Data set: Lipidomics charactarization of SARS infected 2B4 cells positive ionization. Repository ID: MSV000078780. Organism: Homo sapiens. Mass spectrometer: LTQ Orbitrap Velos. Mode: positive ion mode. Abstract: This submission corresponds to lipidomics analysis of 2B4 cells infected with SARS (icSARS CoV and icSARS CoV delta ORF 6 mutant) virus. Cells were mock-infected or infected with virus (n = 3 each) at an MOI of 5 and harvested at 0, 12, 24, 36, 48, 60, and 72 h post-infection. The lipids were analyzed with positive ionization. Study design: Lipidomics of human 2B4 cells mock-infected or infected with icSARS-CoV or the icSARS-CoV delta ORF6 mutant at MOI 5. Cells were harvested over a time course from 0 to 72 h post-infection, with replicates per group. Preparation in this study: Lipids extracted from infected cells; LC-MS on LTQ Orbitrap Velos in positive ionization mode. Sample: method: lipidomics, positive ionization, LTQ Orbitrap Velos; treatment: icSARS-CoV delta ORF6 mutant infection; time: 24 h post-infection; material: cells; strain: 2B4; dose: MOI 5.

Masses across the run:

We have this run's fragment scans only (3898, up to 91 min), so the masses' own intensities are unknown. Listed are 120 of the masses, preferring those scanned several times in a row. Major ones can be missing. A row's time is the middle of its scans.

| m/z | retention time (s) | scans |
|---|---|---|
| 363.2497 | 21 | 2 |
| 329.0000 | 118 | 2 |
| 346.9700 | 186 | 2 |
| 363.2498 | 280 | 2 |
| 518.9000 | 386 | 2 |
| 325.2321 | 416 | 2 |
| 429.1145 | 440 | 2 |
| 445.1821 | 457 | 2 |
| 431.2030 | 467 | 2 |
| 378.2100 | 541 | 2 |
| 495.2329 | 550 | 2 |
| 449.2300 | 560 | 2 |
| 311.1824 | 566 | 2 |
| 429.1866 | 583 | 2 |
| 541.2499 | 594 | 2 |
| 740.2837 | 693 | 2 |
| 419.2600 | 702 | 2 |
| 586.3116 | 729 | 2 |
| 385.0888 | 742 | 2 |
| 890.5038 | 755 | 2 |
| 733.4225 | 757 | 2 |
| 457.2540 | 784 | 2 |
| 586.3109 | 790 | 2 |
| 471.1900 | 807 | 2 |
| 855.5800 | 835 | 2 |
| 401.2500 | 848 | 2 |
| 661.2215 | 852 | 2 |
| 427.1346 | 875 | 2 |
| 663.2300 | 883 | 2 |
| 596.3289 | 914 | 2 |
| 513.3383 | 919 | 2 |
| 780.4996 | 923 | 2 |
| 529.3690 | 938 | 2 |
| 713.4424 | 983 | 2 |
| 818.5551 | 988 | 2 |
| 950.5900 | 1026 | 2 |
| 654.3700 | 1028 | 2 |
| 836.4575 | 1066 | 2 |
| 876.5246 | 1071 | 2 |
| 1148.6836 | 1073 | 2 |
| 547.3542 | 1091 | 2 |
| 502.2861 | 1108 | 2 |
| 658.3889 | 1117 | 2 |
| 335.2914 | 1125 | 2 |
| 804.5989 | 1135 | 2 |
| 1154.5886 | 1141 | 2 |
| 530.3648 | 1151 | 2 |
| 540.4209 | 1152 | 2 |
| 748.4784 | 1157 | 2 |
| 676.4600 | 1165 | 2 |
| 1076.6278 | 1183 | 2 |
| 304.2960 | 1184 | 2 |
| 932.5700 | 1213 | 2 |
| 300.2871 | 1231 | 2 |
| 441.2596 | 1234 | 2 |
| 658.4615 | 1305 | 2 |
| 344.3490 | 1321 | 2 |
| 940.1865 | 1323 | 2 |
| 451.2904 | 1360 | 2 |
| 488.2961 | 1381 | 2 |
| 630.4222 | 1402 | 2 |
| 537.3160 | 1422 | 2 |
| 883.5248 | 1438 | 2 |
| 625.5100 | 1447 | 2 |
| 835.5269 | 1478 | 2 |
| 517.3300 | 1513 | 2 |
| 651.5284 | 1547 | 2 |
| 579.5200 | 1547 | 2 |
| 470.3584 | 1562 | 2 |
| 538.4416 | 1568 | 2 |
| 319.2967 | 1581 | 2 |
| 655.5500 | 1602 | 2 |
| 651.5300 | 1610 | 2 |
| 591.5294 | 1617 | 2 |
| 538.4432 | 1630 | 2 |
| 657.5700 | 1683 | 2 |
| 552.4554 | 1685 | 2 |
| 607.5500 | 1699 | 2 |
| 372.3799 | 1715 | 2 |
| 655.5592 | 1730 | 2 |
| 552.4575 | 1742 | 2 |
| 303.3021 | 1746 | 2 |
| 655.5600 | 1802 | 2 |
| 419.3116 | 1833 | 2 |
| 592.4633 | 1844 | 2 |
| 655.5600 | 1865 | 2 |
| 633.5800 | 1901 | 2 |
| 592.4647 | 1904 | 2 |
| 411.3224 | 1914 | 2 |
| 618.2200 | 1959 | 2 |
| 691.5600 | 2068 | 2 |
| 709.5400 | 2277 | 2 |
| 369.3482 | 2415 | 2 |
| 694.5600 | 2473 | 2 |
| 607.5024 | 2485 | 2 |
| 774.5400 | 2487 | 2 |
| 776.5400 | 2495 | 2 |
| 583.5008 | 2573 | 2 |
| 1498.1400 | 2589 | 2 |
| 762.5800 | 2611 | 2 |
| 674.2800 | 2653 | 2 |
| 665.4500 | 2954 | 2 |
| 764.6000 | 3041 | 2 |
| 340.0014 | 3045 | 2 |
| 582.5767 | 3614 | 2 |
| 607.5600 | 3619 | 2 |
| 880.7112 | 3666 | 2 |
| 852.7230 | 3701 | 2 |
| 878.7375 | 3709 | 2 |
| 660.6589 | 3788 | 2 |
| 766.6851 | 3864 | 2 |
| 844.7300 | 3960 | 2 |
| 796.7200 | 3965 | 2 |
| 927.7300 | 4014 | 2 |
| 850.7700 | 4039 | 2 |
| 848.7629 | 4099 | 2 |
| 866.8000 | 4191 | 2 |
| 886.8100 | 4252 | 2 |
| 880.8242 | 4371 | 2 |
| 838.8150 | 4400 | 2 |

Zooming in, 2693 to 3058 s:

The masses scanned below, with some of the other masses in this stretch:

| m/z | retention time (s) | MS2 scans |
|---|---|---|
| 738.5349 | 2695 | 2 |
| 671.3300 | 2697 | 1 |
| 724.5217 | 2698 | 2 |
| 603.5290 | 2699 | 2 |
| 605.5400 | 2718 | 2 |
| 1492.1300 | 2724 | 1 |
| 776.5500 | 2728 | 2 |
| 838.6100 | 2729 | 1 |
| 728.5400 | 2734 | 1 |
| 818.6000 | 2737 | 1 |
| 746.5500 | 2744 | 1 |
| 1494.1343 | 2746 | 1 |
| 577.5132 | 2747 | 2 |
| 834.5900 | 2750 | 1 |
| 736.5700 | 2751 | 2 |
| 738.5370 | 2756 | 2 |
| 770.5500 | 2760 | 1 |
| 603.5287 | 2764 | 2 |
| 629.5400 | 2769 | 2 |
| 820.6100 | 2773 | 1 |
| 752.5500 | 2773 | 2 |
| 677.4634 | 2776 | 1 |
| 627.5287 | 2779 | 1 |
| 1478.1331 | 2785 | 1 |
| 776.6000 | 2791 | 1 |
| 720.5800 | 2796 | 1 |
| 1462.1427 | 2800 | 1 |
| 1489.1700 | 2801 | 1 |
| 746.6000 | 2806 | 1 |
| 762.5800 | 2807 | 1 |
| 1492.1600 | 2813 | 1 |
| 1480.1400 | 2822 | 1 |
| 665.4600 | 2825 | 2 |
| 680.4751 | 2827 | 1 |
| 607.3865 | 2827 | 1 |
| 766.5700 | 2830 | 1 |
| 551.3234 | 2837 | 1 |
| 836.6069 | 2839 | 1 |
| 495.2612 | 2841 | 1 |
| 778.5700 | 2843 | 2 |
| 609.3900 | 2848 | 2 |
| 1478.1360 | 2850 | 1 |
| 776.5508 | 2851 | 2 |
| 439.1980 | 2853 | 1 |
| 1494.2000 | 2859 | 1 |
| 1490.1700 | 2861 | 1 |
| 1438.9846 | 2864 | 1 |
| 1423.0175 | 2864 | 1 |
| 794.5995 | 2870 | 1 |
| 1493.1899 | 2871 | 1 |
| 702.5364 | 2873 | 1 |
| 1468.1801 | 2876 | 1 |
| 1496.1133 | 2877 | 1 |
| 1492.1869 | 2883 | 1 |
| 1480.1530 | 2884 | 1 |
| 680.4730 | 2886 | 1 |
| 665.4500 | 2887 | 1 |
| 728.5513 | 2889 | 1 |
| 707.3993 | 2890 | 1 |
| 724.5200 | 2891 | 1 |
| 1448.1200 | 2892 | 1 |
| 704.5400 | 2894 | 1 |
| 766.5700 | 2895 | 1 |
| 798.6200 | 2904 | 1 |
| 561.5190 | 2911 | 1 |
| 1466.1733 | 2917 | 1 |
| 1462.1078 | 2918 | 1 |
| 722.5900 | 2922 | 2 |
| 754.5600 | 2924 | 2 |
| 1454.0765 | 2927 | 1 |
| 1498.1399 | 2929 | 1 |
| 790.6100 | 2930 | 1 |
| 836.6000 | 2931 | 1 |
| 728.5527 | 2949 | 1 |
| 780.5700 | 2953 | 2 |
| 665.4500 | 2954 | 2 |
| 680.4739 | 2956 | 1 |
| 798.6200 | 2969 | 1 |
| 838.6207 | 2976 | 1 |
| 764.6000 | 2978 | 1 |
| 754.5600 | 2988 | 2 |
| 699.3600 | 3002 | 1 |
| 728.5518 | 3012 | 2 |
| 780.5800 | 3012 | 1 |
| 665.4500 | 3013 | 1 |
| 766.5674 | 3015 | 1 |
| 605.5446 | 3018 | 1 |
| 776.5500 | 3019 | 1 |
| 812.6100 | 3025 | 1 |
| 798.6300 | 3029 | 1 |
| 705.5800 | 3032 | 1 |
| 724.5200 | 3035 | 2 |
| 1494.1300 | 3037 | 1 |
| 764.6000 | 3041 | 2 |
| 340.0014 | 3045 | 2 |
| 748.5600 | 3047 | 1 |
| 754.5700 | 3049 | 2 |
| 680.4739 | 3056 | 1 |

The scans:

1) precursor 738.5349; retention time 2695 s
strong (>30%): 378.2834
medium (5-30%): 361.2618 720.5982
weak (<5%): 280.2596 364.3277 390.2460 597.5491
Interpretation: Composition C42H77NO7P+; not identified further. This scan alone may not settle the call.

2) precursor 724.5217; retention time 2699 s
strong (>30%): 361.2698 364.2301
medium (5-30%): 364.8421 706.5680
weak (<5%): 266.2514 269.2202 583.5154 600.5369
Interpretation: Ion formula probably C41H75NO7P+.

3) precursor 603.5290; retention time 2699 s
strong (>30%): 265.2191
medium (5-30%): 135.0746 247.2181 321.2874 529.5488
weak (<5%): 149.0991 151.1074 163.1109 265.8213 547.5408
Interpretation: Composition C39H71O4+; not identified further. This scan alone may not settle the call. Some main peaks are unassigned, so the spectrum may be mixed.

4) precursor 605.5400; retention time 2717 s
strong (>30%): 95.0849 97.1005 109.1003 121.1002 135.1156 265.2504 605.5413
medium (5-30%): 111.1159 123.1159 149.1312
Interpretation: Low-mass fragments fit 149.1312 C11H17+, 135.1156 C10H15+, 123.1159 C9H15+, 121.1002 C9H13+, 111.1159 C8H15+, 109.1003 C8H13+, 97.1005 C7H13+, 95.0849 C7H11+. Tentative formulas, best first: C34H73N2O6+, score 0.10. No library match.

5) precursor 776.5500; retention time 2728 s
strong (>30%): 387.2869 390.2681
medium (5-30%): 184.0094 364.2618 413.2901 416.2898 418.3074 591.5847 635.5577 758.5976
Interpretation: Ion formula probably C45H79NO7P+. This scan alone may not settle the call.

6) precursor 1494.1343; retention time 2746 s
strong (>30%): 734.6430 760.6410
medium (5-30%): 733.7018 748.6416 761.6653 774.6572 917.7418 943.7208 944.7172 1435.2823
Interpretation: Ion formula probably C80H164N2NaO16P2+. This ion alone may not settle the call. Some main peaks are unassigned, so the spectrum may be mixed.

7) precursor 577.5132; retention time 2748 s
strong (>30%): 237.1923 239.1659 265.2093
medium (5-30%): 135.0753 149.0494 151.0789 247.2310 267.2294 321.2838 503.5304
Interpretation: Composition C37H69O4+; not identified further. This scan alone may not settle the call.

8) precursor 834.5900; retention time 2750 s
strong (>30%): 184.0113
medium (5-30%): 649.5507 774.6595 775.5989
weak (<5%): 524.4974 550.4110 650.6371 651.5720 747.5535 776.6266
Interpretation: Likely the lipid PC 38:3 (C46H86NO8P, [M+Na]+). This ion alone may not settle the call.
Peak formulas, by exact mass:
- m/z 184.0113 C5H8NNaO3P+
- m/z 649.5507 C44H73O3+

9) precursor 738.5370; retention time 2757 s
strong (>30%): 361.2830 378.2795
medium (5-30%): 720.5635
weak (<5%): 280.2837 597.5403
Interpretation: Composition C42H77NO7P+; not identified further. This scan alone may not settle the call.

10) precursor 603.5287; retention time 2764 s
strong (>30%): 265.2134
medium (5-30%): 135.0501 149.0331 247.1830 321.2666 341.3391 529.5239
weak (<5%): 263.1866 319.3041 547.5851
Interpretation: Ion formula probably C39H71O4+.
Peak formulas, by exact mass:
- m/z 265.2134 C17H29O2+
- m/z 341.3391 C22H45O2+

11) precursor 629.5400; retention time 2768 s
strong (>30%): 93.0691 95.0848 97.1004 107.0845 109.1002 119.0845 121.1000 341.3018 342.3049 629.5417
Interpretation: Low-mass fragments fit 121.1000 C9H13+, 119.0845 C9H11+, 109.1002 C8H13+, 107.0845 C8H11+, 97.1004 C7H13+, 95.0848 C7H11+, 93.0691 C7H9+. Formula: undetermined. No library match.

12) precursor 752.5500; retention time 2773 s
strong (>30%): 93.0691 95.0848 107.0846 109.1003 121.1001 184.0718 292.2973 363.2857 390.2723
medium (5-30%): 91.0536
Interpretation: Ion formula probably C43H79NO7P+. This scan alone may not settle the call.
Peak formulas, by exact mass:
- m/z 91.0536 C7H7+
- m/z 93.0691 C7H9+
- m/z 95.0848 C7H11+
- m/z 107.0846 C8H11+
- m/z 109.1003 C8H13+
- m/z 121.1001 C9H13+
- m/z 184.0718 C5H15NO4P+
- m/z 292.2973 C20H38N+
- m/z 363.2857 C23H39O3+
- m/z 390.2723 C24H38O4+•

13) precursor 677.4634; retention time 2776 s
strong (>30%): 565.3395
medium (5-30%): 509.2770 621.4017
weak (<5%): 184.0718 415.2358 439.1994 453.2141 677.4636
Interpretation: Ion formula probably C43H66O4P+.
Peak formulas, by exact mass:
- m/z 509.2770 C31H42O4P+
- m/z 565.3395 C35H50O4P+
- m/z 621.4017 C39H58O4P+ loss of C4H8
- m/z 677.4636 C43H66O4P+ precursor

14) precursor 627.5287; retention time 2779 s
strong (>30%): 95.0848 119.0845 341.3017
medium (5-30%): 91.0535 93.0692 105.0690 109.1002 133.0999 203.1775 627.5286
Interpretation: Composition C41H71O4+; not identified further. Likely class: Glycerolipids.
Peak formulas, by exact mass:
- m/z 91.0535 C7H7+
- m/z 93.0692 C7H9+
- m/z 95.0848 C7H11+
- m/z 105.0690 C8H9+
- m/z 109.1002 C8H13+
- m/z 119.0845 C9H11+
- m/z 133.0999 C10H13+
- m/z 203.1775 C15H23+
- m/z 341.3017 C21H41O3+
- m/z 627.5286 C41H71O4+ precursor

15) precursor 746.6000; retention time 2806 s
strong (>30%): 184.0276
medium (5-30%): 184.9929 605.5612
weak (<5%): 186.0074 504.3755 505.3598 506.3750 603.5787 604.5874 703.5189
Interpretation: Ion formula probably C42H85NO7P+. This scan alone may not settle the call.
Peak formulas, by exact mass:
- m/z 184.0276 C8H9O3P+•

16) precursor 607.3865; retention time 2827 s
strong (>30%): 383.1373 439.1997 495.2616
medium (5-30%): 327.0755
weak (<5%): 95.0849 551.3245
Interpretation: Ion C38H56O4P+, likely [M+H]+ of C38H55O4P; structure open. Likely class: Organic phosphoric acids and derivatives.
Candidates for C38H55O4P [M+H]+, with the chance of each:
- CC(C)(C)c1ccc(OP(=O)(Oc2ccc(C(C)(C)C)cc2C(C)(C)C)Oc2ccc(C(C)(C)C)cc2C(C)(C)C)cc1 (in silico), p=0.16
- (2-tert-butylphenyl) bis(2,4-ditert-butylphenyl) phosphate, CC(C)(C)c1ccc(OP(=O)(Oc2ccccc2C(C)(C)C)Oc2ccc(C(C)(C)C)cc2C(C)(C)C)c(C(C)(C)C)c1, p=0.04
- something else, p=0.80
Peak formulas, by exact mass:
- m/z 327.0755 C18H16O4P+
- m/z 383.1373 C22H24O4P+
- m/z 439.1997 C26H32O4P+
- m/z 495.2616 C30H40O4P+
- m/z 551.3245 C34H48O4P+ loss of C4H8

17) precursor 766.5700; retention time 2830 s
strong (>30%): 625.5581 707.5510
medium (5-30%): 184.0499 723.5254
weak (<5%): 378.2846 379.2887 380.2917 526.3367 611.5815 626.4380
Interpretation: Ion formula probably C44H81NO7P+. This scan alone may not settle the call.

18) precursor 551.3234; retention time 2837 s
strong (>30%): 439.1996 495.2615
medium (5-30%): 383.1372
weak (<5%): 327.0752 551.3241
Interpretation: Ion C34H48O4P+, likely [M+H]+ of C34H47O4P; structure open.
Candidates for C34H47O4P [M+H]+, with the chance of each:
- bis(2,4-ditert-butylphenyl) phenyl phosphate, CC(C)(C)c1ccc(OP(=O)(Oc2ccccc2)Oc2ccc(C(C)(C)C)cc2C(C)(C)C)c(C(C)(C)C)c1, p=0.16
- CC(C)(C)c1ccc(OP(=O)(Oc2ccc(C(C)(C)C)cc2)Oc2ccc(C(C)(C)C)cc2C(C)(C)C)cc1 (in silico), p=0.03
- something else, p=0.81
Peak formulas, by exact mass:
- m/z 383.1372 C22H24O4P+
- m/z 439.1996 C26H32O4P+
- m/z 495.2615 C30H40O4P+ loss of C4H8
- m/z 551.3241 C34H48O4P+ precursor

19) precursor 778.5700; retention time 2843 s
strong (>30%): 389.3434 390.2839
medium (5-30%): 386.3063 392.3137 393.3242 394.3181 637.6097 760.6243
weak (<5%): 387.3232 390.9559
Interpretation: Composition C45H81NO7P+; not identified further. This scan alone may not settle the call.

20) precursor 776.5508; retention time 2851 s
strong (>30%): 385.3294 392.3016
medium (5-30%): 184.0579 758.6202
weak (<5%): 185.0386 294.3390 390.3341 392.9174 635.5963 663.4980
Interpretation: Ion formula probably C45H79NO7P+.

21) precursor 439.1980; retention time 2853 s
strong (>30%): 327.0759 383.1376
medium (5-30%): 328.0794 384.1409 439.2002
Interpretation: Ion C26H32O4P+, likely [M+H]+ of C26H31O4P; structure open.
Peak formulas, by exact mass:
- m/z 327.0759 C18H16O4P+
- m/z 383.1376 C22H24O4P+ loss of C4H8
- m/z 439.2002 C26H32O4P+ precursor

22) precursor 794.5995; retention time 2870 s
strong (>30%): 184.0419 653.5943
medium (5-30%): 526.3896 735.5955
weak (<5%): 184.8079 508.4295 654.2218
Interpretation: Ion formula probably C46H85NO7P+.
Peak formulas, by exact mass:
- m/z 653.5943 C41H82O3P+

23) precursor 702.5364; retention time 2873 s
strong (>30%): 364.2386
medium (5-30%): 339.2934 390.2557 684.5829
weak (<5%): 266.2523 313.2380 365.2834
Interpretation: Composition C39H77NO7P+; not identified further. This scan alone may not settle the call.

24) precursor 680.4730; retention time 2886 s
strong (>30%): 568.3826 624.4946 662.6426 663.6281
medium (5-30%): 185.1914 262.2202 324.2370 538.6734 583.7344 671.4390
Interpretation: Ion formula probably C42H67NO4P+. This ion alone may not settle the call. Some main peaks are unassigned, so the spectrum may be mixed.

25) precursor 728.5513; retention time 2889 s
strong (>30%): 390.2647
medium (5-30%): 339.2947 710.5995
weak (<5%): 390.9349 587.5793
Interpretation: Composition C41H79NO7P+; not identified further. Likely class: Glycerophospholipids. This scan alone may not settle the call.

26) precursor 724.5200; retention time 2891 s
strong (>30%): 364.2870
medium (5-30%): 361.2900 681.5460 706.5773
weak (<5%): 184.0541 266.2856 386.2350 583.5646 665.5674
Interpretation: Ion formula probably C41H75NO7P+. Likely class: Glycerophospholipids. This scan alone may not settle the call.

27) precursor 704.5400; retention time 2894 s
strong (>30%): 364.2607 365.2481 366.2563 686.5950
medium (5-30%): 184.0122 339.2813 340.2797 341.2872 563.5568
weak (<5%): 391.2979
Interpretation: Ion formula probably C42H74NO7+. This scan alone may not settle the call.

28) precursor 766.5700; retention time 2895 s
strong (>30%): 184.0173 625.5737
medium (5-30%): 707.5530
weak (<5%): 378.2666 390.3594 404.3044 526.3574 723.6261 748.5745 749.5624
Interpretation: Ion formula probably C44H81NO7P+. This scan alone may not settle the call.
Peak formulas, by exact mass:
- m/z 625.5737 C42H75NO2+•

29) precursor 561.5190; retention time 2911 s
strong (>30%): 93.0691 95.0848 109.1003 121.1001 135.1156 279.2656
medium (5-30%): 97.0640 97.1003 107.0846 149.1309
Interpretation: Ion formula probably C37H69O3+.
Peak formulas, by exact mass:
- m/z 93.0691 C7H9+
- m/z 95.0848 C7H11+
- m/z 97.0640 C6H9O+
- m/z 97.1003 C7H13+
- m/z 107.0846 C8H11+
- m/z 109.1003 C8H13+
- m/z 121.1001 C9H13+
- m/z 135.1156 C10H15+
- m/z 149.1309 C11H17+
- m/z 279.2656 C19H35O+

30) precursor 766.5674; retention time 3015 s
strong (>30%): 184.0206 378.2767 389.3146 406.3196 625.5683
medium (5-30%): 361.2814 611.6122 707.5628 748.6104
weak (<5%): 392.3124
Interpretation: Ion formula probably C44H81NO7P+. This scan alone may not settle the call.

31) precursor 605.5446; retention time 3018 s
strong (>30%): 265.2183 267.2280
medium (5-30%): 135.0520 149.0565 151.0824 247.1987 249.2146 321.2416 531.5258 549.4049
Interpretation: Ion formula probably C39H73O4+. This scan alone may not settle the call.

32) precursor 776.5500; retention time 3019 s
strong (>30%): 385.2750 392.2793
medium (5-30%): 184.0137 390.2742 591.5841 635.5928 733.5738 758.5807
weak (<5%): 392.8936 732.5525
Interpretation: Ion formula probably C45H79NO7P+.

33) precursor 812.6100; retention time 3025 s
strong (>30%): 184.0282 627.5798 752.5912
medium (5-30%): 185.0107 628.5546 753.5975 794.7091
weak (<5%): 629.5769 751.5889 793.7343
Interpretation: Ion formula probably C46H87NO8P+. This scan alone may not settle the call.
Peak formulas, by exact mass:
- m/z 627.5798 C39H80O3P+
- m/z 752.5912 C44H83NO6P+ loss of C2H4O2
- m/z 753.5975 C44H84NO6P+•

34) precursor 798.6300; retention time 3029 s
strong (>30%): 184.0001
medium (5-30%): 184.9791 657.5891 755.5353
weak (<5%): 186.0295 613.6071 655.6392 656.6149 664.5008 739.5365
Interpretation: Ion formula probably C46H89NO7P+.
Peak formulas, by exact mass:
- m/z 184.0001 C3H7NO6P+
- m/z 657.5891 C40H82O4P+

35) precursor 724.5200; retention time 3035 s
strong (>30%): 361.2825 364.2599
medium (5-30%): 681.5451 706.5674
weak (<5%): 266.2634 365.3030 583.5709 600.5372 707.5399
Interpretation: Ion formula probably C41H75NO7P+. Likely class: Glycerophospholipids.
Peak formulas, by exact mass:
- m/z 364.2599 C25H34NO+

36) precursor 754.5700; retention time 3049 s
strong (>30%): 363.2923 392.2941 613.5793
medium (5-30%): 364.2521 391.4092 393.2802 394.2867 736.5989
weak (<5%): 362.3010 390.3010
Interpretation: Ion formula probably C43H81NO7P+. This scan alone may not settle the call.

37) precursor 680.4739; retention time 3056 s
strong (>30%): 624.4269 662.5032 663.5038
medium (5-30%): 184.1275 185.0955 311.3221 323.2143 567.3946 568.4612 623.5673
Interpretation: Ion formula probably C42H67NO4P+. This ion alone may not settle the call.

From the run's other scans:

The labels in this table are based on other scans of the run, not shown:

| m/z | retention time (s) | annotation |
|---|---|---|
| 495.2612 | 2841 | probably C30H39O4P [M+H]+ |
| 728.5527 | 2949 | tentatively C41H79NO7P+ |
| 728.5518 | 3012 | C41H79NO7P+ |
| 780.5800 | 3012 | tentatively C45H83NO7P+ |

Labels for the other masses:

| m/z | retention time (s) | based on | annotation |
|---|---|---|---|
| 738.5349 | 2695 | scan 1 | probably C42H77NO7P+ |
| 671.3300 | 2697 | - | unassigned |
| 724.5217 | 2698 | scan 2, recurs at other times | tentatively C41H75NO7P+ (perhaps background, or a peak's tail) |
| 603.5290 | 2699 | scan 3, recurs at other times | probably C39H71O4+ (the spectrum may be mixed) (perhaps background, or a peak's tail) |
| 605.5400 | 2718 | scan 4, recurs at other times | unassigned (perhaps background, or a peak's tail) |
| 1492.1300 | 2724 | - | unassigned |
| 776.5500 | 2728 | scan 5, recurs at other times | tentatively C45H79NO7P+ (perhaps background, or a peak's tail) |
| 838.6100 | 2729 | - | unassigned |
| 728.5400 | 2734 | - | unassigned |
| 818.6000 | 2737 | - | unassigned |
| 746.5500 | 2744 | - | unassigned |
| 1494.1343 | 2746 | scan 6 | tentatively C80H164N2NaO16P2+ (the spectrum may be mixed) |
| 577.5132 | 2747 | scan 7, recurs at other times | probably C37H69O4+ (perhaps background, or a peak's tail) |
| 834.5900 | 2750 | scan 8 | likely PC 38:3, C46H86NO8P [M+Na]+ |
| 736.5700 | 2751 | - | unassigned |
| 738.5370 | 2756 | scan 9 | probably C42H77NO7P+ |
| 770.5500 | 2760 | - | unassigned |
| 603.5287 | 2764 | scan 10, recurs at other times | tentatively C39H71O4+ (perhaps background, or a peak's tail) |
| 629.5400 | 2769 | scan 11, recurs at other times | unassigned (perhaps background, or a peak's tail) |
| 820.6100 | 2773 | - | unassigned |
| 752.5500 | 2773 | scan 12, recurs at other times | tentatively C43H79NO7P+ (perhaps background, or a peak's tail) |
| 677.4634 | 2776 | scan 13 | tentatively C43H66O4P+ |
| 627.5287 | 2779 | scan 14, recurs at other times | C41H71O4+ (perhaps background, or a peak's tail) |
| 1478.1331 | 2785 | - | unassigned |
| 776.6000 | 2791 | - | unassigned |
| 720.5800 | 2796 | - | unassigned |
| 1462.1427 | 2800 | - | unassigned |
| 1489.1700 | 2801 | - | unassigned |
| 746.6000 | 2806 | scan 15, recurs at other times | tentatively C42H85NO7P+ (perhaps background, or a peak's tail) |
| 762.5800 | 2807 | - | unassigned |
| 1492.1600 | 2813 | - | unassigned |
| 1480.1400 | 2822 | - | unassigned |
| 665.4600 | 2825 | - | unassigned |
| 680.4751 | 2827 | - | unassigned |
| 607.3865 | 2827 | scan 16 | probably C38H55O4P [M+H]+ |
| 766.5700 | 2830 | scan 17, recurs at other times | tentatively C44H81NO7P+ (perhaps background, or a peak's tail) |
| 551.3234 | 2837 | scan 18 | probably C34H47O4P [M+H]+ |
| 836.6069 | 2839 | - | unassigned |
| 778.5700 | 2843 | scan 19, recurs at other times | probably C45H81NO7P+ (perhaps background, or a peak's tail) |
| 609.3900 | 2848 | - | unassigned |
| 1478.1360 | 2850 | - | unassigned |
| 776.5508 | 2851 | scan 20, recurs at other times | tentatively C45H79NO7P+ (perhaps background, or a peak's tail) |
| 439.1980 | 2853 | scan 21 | probably C26H31O4P [M+H]+ |
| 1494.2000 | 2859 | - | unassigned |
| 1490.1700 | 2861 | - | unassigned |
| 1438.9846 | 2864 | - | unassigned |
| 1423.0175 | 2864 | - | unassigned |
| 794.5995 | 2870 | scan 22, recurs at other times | tentatively C46H85NO7P+ (perhaps background, or a peak's tail) |
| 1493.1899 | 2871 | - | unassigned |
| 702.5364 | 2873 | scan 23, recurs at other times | probably C39H77NO7P+ (perhaps background, or a peak's tail) |
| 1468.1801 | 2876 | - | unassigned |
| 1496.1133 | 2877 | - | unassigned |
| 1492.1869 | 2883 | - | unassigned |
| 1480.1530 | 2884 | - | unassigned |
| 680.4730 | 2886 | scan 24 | tentatively C42H67NO4P+ (the spectrum may be mixed) |
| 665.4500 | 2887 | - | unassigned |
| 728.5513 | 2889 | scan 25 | probably C41H79NO7P+ |
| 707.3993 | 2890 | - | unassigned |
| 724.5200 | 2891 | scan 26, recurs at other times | tentatively C41H75NO7P+ (perhaps background, or a peak's tail) |
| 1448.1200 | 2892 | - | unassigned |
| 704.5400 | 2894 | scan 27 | tentatively C42H74NO7+ |
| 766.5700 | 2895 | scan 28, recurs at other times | tentatively C44H81NO7P+ (perhaps background, or a peak's tail) |
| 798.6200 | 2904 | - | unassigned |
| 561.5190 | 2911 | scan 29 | tentatively C37H69O3+ |
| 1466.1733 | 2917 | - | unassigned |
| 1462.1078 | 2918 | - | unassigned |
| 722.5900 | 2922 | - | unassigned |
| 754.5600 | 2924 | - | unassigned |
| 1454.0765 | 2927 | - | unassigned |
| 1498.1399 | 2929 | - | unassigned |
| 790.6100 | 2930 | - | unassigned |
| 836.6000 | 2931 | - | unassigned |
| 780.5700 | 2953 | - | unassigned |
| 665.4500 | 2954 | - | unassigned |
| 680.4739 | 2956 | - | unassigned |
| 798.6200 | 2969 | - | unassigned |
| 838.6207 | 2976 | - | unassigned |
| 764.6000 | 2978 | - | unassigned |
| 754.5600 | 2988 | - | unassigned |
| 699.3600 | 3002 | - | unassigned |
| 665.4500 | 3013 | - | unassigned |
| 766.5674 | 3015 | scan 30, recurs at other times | tentatively C44H81NO7P+ (perhaps background, or a peak's tail) |
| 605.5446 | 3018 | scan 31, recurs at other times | tentatively C39H73O4+ (perhaps background, or a peak's tail) |
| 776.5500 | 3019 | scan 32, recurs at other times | tentatively C45H79NO7P+ (perhaps background, or a peak's tail) |
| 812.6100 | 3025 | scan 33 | tentatively C46H87NO8P+ |
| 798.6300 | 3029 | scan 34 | tentatively C46H89NO7P+ |
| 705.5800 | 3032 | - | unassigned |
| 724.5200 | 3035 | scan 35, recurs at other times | tentatively C41H75NO7P+ (perhaps background, or a peak's tail) |
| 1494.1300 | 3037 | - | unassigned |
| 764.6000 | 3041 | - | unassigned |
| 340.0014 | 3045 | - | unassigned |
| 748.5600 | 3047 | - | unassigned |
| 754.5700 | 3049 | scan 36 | tentatively C43H81NO7P+ |
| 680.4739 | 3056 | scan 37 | tentatively C42H67NO4P+ |